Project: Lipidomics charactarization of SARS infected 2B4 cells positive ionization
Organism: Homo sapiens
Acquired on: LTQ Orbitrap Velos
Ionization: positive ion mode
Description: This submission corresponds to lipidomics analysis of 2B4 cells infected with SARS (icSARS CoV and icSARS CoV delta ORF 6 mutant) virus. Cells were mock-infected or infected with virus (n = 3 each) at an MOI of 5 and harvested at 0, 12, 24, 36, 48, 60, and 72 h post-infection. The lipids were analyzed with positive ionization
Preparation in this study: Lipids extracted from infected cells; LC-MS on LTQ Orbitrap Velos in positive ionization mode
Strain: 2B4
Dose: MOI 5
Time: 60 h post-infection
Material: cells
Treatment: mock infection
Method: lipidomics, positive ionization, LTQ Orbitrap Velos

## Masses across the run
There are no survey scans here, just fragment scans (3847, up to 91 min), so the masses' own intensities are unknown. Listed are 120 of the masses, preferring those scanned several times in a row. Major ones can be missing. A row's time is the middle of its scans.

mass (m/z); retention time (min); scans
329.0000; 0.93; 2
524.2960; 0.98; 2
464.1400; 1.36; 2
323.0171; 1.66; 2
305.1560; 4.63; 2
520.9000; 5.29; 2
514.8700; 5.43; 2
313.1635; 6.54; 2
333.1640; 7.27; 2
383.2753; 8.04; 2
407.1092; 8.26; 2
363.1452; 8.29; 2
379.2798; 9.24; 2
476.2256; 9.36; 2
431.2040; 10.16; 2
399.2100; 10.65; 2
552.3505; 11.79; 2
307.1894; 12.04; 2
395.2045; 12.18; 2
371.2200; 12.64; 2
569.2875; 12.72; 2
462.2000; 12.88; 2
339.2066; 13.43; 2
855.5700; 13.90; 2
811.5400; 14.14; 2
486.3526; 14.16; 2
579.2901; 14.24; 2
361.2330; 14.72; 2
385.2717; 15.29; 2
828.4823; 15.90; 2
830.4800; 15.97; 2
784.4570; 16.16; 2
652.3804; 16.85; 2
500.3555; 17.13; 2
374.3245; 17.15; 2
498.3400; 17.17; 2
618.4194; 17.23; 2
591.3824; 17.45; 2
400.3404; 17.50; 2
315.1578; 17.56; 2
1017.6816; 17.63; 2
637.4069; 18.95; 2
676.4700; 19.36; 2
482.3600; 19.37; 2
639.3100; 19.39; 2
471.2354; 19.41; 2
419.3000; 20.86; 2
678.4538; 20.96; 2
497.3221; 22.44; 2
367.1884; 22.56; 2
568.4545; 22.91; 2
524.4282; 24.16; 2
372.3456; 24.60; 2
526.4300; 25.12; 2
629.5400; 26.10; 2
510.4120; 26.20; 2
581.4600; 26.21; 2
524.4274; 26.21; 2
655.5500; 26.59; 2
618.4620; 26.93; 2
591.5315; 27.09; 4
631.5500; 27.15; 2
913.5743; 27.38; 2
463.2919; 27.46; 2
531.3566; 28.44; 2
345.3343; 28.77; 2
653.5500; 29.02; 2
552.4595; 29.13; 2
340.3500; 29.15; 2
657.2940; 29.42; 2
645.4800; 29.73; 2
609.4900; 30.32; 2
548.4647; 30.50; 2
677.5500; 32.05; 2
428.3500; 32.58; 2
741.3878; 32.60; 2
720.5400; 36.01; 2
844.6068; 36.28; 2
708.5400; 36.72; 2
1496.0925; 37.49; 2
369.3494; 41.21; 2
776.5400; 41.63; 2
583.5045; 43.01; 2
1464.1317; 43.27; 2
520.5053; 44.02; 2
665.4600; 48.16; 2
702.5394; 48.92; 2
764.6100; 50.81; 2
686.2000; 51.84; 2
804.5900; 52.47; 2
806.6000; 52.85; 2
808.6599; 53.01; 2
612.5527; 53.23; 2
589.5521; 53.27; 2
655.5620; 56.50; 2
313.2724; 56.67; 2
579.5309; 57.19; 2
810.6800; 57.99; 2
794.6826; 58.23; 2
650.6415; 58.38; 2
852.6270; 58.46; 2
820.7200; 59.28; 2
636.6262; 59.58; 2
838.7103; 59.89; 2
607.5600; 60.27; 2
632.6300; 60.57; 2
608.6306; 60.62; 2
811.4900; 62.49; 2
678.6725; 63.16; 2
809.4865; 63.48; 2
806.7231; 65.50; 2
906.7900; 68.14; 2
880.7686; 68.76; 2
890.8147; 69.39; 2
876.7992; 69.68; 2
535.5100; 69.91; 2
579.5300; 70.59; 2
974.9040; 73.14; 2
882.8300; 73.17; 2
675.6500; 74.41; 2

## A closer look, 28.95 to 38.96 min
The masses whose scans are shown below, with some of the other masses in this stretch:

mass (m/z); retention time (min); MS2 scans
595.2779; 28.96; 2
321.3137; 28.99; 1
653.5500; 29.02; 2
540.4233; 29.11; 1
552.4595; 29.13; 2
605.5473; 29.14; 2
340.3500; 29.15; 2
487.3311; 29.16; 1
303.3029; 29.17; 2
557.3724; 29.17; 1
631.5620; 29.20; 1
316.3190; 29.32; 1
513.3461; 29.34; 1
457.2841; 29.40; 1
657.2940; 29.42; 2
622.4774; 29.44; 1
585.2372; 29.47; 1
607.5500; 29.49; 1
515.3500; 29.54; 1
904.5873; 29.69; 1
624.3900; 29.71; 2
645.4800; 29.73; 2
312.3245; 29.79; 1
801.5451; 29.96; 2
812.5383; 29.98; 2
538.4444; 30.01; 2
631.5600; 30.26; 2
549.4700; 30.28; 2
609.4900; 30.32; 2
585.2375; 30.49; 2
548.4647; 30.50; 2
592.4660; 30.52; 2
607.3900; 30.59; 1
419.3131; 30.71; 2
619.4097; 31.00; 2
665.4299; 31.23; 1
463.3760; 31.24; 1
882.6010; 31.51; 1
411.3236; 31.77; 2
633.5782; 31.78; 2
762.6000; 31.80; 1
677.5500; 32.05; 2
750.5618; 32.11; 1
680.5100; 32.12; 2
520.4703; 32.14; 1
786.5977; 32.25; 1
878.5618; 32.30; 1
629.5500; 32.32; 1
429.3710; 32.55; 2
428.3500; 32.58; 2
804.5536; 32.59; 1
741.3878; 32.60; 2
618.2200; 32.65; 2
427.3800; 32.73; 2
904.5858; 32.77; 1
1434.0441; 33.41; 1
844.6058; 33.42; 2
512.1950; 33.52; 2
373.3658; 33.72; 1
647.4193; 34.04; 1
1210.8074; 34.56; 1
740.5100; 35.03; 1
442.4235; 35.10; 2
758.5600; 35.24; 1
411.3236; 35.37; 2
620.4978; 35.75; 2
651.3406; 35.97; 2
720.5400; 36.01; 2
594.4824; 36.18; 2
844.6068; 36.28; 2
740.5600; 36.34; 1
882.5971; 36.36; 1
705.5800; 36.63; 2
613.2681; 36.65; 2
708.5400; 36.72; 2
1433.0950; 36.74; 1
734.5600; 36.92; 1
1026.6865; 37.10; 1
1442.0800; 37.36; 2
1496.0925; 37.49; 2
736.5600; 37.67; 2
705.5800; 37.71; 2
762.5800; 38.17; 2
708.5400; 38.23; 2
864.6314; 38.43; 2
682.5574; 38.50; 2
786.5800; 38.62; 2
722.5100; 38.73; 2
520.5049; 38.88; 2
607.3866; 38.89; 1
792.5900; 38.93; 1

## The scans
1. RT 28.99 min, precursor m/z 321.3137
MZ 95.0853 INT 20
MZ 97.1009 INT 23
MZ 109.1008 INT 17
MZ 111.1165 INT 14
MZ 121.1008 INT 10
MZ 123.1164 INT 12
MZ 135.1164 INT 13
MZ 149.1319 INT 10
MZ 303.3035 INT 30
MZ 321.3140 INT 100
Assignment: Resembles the [M+H-H2O]+ spectrum of Lactobacillic acid (CCCCCCC1CC1CCCCCCCCCC(=O)O, m/z 279.2682); the precursor differs by +C3H6. Ion formula C22H41O+.
Peak formulas, by exact mass:
95.0853 C7H11+
97.1009 C7H13+
109.1008 C8H13+
111.1165 C8H15+
121.1008 C9H13+
123.1164 C9H15+
135.1164 C10H15+
149.1319 C11H17+
303.3035 C22H39+
321.3140 C22H41O+ precursor

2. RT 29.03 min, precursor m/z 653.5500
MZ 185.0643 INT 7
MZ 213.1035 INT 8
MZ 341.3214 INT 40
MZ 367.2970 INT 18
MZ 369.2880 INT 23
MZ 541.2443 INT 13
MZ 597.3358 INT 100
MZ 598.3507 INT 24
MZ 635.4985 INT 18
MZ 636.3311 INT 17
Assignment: The ion is C43H73O4+. A better scan would help confirm this. Some main peaks are unassigned, so the spectrum may be mixed.

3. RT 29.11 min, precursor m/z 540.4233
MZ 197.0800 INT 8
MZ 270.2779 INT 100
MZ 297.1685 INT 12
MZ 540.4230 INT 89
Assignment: Best ion formula, uncertain: C31H58NO6+. A better scan would help confirm this.
Peak formulas, by exact mass:
197.0800 C10H13O4+
270.2779 C17H36NO+
297.1685 C16H25O5+
540.4230 C31H58NO6+ precursor

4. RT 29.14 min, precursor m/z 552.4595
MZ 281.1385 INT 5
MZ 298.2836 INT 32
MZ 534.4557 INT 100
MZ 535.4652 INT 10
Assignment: Best ion formula, uncertain: C33H62NO5+. A better scan would help confirm this.

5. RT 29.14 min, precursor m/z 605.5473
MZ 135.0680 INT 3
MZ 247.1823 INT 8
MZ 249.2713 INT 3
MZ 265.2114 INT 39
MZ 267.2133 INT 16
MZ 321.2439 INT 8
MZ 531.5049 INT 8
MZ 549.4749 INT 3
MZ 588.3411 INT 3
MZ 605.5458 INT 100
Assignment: The ion is C39H73O4+. A better scan would help confirm this.

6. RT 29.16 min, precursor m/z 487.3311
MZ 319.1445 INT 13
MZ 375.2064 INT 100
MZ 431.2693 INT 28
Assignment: C30H48O3P+; most likely C30H47O3P as [M+H]+. No structure assigned. Class: Benzene and substituted derivatives.
Structure candidates for C30H47O3P [M+H]+, most likely first:
CCP(=O)(Oc1ccc(C(C)(C)C)cc1C(C)(C)C)Oc1ccc(C(C)(C)C)cc1C(C)(C)C (in silico), p=8%
bis(2,4-ditert-butyl-6-methylphenyl) hydrogen phosphite, Cc1cc(C(C)(C)C)cc(C(C)(C)C)c1OP(O)Oc1c(C)cc(C(C)(C)C)cc1C(C)(C)C, p=6%
bis(2,4-ditert-butylphenyl) ethyl phosphite, CCOP(Oc1ccc(C(C)(C)C)cc1C(C)(C)C)Oc1ccc(C(C)(C)C)cc1C(C)(C)C, p=4%
bis(2,6-ditert-butyl-4-methylphenyl) hydrogen phosphite, Cc1cc(C(C)(C)C)c(OP(O)Oc2c(C(C)(C)C)cc(C)cc2C(C)(C)C)c(C(C)(C)C)c1, p=4%
none of these, p=78%
Peak formulas, by exact mass:
319.1445 C18H24O3P+
375.2064 C22H32O3P+
431.2693 C26H40O3P+

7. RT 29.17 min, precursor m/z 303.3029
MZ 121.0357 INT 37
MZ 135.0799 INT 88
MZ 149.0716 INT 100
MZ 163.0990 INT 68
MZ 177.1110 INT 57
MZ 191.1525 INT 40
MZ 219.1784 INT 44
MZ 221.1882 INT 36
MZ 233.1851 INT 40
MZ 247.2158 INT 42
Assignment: The ion is C22H39+. A better scan would help confirm this. Some main peaks are unassigned, so the spectrum may be mixed.

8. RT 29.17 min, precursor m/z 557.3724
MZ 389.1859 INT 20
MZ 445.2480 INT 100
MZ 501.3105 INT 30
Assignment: Formula candidates: C34H54O4P+, score 0.41. Losses from the precursor: C4H8 to 501.3105.

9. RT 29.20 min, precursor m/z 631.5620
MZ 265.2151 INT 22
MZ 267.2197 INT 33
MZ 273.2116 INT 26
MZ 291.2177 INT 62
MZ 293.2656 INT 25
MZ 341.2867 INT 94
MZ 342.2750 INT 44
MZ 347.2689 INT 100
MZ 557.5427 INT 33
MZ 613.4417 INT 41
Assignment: Best ion formula, uncertain: C41H75O4+. A better scan would help confirm this.

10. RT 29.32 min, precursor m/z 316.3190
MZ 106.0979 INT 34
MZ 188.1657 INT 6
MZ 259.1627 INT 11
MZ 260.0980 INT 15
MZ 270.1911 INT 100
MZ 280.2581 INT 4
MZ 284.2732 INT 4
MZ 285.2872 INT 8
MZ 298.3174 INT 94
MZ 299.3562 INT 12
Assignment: Best ion formula, uncertain: C19H42NO2+.

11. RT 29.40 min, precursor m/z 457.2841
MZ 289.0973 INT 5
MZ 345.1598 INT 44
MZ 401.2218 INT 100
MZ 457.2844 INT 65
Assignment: C28H42O3P+; most likely C28H41O3P as [M+H]+. No structure assigned.
Structure candidates for C28H41O3P [M+H]+, most likely first:
CC(C)(C)c1cc(C(C)(C)C)c2op(O)oc3c(C(C)(C)C)cc(C(C)(C)C)cc3c2c1, p=27%
none of these, p=73%
Peak formulas, by exact mass:
289.0973 C16H18O3P+
345.1598 C20H26O3P+
401.2218 C24H34O3P+
457.2844 C28H42O3P+ precursor

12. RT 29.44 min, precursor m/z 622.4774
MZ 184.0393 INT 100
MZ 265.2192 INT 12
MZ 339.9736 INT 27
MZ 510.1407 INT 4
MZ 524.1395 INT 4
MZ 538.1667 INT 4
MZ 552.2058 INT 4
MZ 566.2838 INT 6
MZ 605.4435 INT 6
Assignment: Formula candidates: C33H69NO7P+, score 0.14.

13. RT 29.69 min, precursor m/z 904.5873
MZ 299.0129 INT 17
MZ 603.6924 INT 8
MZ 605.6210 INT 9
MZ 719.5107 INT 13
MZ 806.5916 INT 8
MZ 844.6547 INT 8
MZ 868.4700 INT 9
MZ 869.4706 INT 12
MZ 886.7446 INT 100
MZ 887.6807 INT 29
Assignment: Best ion formula, uncertain: C47H87NO13P+. Some main peaks are unassigned, so the spectrum may be mixed.

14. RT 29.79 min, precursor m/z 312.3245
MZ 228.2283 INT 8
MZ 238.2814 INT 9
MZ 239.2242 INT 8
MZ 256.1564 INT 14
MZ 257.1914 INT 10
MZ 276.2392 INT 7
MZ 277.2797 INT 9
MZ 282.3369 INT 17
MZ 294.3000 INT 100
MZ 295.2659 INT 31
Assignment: Best ion formula, uncertain: C20H42NO+.

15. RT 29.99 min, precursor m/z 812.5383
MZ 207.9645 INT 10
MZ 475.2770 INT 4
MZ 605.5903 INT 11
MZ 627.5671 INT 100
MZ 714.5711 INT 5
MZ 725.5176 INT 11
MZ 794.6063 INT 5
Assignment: Best ion formula, uncertain: C44H79NO10P+.
Peak formulas, by exact mass:
627.5671 C42H75O3+

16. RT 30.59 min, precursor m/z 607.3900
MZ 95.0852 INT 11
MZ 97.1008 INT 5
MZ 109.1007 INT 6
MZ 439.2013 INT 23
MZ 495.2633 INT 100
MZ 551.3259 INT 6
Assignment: C38H56O4P+; most likely C38H55O4P as [M+H]+. No structure assigned.
Structure candidates for C38H55O4P [M+H]+, most likely first:
CC(C)(C)c1ccc(OP(=O)(Oc2ccc(C(C)(C)C)cc2C(C)(C)C)Oc2ccc(C(C)(C)C)cc2C(C)(C)C)cc1 (in silico), p=15%
(2-tert-butylphenyl) bis(2,4-ditert-butylphenyl) phosphate, CC(C)(C)c1ccc(OP(=O)(Oc2ccccc2C(C)(C)C)Oc2ccc(C(C)(C)C)cc2C(C)(C)C)c(C(C)(C)C)c1, p=6%
none of these, p=79%
Peak formulas, by exact mass:
95.0852 C7H11+
97.1008 C7H13+
109.1007 C8H13+
439.2013 C26H32O4P+
495.2633 C30H40O4P+
551.3259 C34H48O4P+

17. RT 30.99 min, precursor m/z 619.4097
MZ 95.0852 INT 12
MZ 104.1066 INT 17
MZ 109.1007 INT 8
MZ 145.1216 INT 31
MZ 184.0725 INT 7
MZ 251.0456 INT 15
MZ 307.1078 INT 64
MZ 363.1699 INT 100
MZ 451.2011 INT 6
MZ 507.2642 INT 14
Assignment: Fragments with one fitting formula: 109.1007 C8H13+, 104.1066 C5H14NO+, 95.0852 C7H11+.

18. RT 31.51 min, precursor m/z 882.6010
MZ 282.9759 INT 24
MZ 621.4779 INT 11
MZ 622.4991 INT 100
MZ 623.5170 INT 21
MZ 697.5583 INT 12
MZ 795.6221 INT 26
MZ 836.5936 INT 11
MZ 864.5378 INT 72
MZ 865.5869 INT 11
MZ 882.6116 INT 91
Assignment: Best ion formula, uncertain: C45H89NO13P+. This ion alone may not settle the call.

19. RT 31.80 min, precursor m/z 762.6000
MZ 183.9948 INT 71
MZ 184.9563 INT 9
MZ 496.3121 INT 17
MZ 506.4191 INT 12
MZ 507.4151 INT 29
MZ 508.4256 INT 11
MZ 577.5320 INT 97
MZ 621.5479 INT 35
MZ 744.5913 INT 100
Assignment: Best ion formula, uncertain: C49H80NO5+.
Peak formulas, by exact mass:
506.4191 C31H56NO4+
507.4151 C35H55O2+
508.4256 C35H56O2+•
577.5320 C41H69O+
621.5479 C42H71NO2+•
744.5913 C49H78NO4+

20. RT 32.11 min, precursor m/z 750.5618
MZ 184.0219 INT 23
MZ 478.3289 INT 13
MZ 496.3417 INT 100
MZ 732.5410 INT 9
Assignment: Best ion formula, uncertain: C40H81NO9P+. A better scan would help confirm this.

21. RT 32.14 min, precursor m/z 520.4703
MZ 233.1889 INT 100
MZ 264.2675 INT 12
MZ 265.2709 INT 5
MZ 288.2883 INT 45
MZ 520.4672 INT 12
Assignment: Formula candidates: C33H62NO3+, score 0.88. The first would be C33H61NO3 as [M+H]+. Assuming C33H62NO3+: fragments: 288.2883 C17H38NO2+, 264.2675 C18H34N+, 233.1889 C16H25O+.

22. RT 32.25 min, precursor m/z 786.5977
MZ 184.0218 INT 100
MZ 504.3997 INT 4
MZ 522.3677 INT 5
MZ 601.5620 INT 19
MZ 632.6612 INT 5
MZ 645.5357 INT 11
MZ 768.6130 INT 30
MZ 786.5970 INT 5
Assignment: The ion is C44H85NO8P+. A better scan would help confirm this.

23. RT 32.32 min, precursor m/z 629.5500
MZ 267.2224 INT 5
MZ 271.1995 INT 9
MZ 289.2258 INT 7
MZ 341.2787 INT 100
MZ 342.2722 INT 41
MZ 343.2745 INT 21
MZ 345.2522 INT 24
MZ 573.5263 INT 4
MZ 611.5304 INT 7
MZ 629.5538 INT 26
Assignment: Best ion formula, uncertain: C41H73O4+. A better scan would help confirm this. Some main peaks are unassigned, so the spectrum may be mixed.

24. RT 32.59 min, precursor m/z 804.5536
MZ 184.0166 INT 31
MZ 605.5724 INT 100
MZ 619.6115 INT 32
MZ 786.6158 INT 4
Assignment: Best ion formula, uncertain: C46H79NO8P+. A better scan would help confirm this.

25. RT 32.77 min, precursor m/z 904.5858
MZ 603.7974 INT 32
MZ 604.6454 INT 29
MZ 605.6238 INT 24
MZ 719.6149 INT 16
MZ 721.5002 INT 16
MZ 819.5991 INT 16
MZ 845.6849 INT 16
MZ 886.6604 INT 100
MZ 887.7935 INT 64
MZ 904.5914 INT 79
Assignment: Best ion formula, uncertain: C47H87NO13P+. Some main peaks are unassigned, so the spectrum may be mixed.

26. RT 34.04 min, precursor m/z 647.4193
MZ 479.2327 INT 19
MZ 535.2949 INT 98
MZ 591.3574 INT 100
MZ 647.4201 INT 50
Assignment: Formula candidates: C30H63O14+, score 0.60. The first would be C30H62O14 as [M+H]+. Assuming C30H63O14+: assigned ions: 591.3574 C26H55O14+, 535.2949 C22H47O14+, 479.2327 C18H39O14+. Losses from the precursor: C4H8 to 591.3574.

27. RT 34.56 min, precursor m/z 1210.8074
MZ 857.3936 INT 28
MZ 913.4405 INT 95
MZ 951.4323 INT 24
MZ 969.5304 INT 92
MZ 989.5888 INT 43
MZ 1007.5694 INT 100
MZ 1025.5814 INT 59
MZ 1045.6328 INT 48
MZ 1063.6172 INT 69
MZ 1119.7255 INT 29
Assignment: Best ion formula, uncertain: C61H109N11NaO12+. Some main peaks are unassigned, so the spectrum may be mixed.

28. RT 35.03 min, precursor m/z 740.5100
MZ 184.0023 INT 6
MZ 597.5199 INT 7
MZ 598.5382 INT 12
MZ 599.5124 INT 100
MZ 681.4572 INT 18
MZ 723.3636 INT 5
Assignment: Best ion formula, uncertain: C41H73NO8P+. What was isolated is the M+2 isotope of that ion.

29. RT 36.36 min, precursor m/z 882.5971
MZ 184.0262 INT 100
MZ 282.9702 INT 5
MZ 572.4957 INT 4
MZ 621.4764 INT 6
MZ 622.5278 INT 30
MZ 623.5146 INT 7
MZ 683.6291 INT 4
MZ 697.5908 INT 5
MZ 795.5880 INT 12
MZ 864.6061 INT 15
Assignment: Best ion formula, uncertain: C52H85NO8P+. Some main peaks are unassigned, so the spectrum may be mixed.

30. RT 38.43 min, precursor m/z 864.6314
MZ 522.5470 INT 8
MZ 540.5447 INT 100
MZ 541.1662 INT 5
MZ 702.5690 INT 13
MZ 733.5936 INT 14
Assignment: The ion is C46H90NO13+. Class: Sphingolipids. A better scan would help confirm this.
Peak formulas, by exact mass:
733.5936 C45H81O7+

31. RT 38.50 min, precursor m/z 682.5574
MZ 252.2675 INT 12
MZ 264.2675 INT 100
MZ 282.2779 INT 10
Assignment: Likely the lipid HexCer 34:1;O2 (C40H77NO8, [M+H-H2O]+).
Peak formulas, by exact mass:
252.2675 C17H34N+
264.2675 C18H34N+
282.2779 C18H36NO+

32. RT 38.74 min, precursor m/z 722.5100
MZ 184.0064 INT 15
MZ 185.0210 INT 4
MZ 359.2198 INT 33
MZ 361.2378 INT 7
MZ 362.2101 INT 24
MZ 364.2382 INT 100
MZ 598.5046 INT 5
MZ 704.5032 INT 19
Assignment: C41H73NO7P+; most likely C41H72NO7P as [M+H]+. No structure assigned. Class: Glycerophospholipids. A better scan would help confirm this.
Peak formulas, by exact mass:
185.0210 C4H10O6P+
359.2198 C22H31O4+
362.2101 C24H28NO2+

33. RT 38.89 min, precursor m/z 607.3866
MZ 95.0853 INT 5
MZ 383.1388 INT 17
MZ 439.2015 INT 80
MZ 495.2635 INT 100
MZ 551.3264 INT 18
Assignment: C38H56O4P+; most likely C38H55O4P as [M+H]+. No structure assigned. Class: Organic phosphoric acids and derivatives.
Structure candidates for C38H55O4P [M+H]+, most likely first:
CC(C)(C)c1ccc(OP(=O)(Oc2ccc(C(C)(C)C)cc2C(C)(C)C)Oc2ccc(C(C)(C)C)cc2C(C)(C)C)cc1 (in silico), p=16%
(2-tert-butylphenyl) bis(2,4-ditert-butylphenyl) phosphate, CC(C)(C)c1ccc(OP(=O)(Oc2ccccc2C(C)(C)C)Oc2ccc(C(C)(C)C)cc2C(C)(C)C)c(C(C)(C)C)c1, p=4%
none of these, p=80%
Peak formulas, by exact mass:
95.0853 C7H11+
383.1388 C22H24O4P+
439.2015 C26H32O4P+
495.2635 C30H40O4P+
551.3264 C34H48O4P+

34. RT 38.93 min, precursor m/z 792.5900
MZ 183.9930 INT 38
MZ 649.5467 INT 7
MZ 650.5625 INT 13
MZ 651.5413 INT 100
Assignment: Best ion formula, uncertain: C46H83NO7P+. A better scan would help confirm this.

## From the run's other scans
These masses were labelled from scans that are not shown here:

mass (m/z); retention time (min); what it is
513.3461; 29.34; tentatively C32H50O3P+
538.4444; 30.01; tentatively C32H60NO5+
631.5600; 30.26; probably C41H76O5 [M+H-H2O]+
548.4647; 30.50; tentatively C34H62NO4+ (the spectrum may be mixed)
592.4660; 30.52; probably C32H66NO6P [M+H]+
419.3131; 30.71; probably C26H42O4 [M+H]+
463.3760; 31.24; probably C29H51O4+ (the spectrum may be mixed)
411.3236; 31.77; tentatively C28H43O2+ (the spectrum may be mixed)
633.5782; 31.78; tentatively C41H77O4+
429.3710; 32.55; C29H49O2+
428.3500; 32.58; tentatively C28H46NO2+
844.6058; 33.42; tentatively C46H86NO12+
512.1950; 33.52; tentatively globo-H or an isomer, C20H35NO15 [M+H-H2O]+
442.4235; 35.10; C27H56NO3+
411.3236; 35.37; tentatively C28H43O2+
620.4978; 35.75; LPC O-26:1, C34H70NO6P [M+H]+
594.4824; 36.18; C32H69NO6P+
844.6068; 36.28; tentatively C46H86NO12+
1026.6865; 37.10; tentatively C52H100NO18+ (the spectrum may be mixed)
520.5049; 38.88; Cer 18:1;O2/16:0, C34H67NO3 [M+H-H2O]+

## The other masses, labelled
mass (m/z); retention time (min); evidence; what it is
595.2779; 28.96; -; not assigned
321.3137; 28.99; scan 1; C22H41O+
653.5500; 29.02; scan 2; probably C43H73O4+ (the spectrum may be mixed)
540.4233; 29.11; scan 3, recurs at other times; tentatively C31H58NO6+ (perhaps background, or a peak's tail)
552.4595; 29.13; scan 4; tentatively C33H62NO5+
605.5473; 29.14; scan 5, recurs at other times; probably C39H73O4+ (perhaps background, or a peak's tail)
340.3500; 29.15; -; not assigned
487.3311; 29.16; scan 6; probably C30H47O3P [M+H]+
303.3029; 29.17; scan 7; probably C22H39+ (the spectrum may be mixed)
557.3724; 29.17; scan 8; not assigned
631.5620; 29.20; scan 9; tentatively C41H75O4+
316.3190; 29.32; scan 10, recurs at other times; tentatively C19H42NO2+ (perhaps background, or a peak's tail)
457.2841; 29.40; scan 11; probably C28H41O3P [M+H]+
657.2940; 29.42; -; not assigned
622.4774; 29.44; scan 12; not assigned
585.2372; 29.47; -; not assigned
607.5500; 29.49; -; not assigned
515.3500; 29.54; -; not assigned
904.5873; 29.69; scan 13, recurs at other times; tentatively C47H87NO13P+ (the spectrum may be mixed) (perhaps background, or a peak's tail)
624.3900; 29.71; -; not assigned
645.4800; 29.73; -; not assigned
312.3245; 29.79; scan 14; tentatively C20H42NO+
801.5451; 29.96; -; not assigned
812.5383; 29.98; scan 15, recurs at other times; tentatively C44H79NO10P+ (perhaps background, or a peak's tail)
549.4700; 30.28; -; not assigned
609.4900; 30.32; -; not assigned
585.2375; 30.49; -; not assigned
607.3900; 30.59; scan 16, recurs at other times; probably C38H55O4P [M+H]+ (perhaps background, or a peak's tail)
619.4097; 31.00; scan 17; not assigned
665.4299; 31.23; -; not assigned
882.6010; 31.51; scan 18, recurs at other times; tentatively C45H89NO13P+ (perhaps background, or a peak's tail)
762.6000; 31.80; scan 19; tentatively C49H80NO5+
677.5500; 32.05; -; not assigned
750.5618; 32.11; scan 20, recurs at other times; tentatively C40H81NO9P+ (perhaps background, or a peak's tail)
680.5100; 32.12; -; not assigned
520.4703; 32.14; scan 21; not assigned
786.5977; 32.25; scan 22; probably C44H85NO8P+
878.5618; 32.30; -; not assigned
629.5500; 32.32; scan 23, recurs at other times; tentatively C41H73O4+ (the spectrum may be mixed) (perhaps background, or a peak's tail)
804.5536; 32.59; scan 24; tentatively C46H79NO8P+
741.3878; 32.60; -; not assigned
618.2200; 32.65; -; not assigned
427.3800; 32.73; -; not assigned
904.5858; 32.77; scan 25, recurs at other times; tentatively C47H87NO13P+ (the spectrum may be mixed) (perhaps background, or a peak's tail)
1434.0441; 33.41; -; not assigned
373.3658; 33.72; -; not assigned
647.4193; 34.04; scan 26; not assigned
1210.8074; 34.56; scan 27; tentatively C61H109N11NaO12+ (the spectrum may be mixed)
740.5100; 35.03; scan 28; perhaps an isotope peak of C41H73NO8P+
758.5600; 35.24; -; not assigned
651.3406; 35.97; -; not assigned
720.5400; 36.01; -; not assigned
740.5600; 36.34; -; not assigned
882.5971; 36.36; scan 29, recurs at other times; tentatively C52H85NO8P+ (the spectrum may be mixed) (perhaps background, or a peak's tail)
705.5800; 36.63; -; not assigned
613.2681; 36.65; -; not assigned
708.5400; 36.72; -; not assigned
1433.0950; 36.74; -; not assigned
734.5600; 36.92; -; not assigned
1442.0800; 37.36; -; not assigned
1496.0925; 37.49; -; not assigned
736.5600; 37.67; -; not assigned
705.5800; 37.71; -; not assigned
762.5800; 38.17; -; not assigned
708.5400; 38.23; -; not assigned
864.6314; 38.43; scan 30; probably C46H90NO13+
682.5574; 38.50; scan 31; likely HexCer 34:1;O2, C40H77NO8 [M+H-H2O]+
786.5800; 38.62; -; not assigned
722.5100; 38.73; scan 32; probably C41H72NO7P [M+H]+
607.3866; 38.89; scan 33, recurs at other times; probably C38H55O4P [M+H]+ (perhaps background, or a peak's tail)
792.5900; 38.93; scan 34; tentatively C46H83NO7P+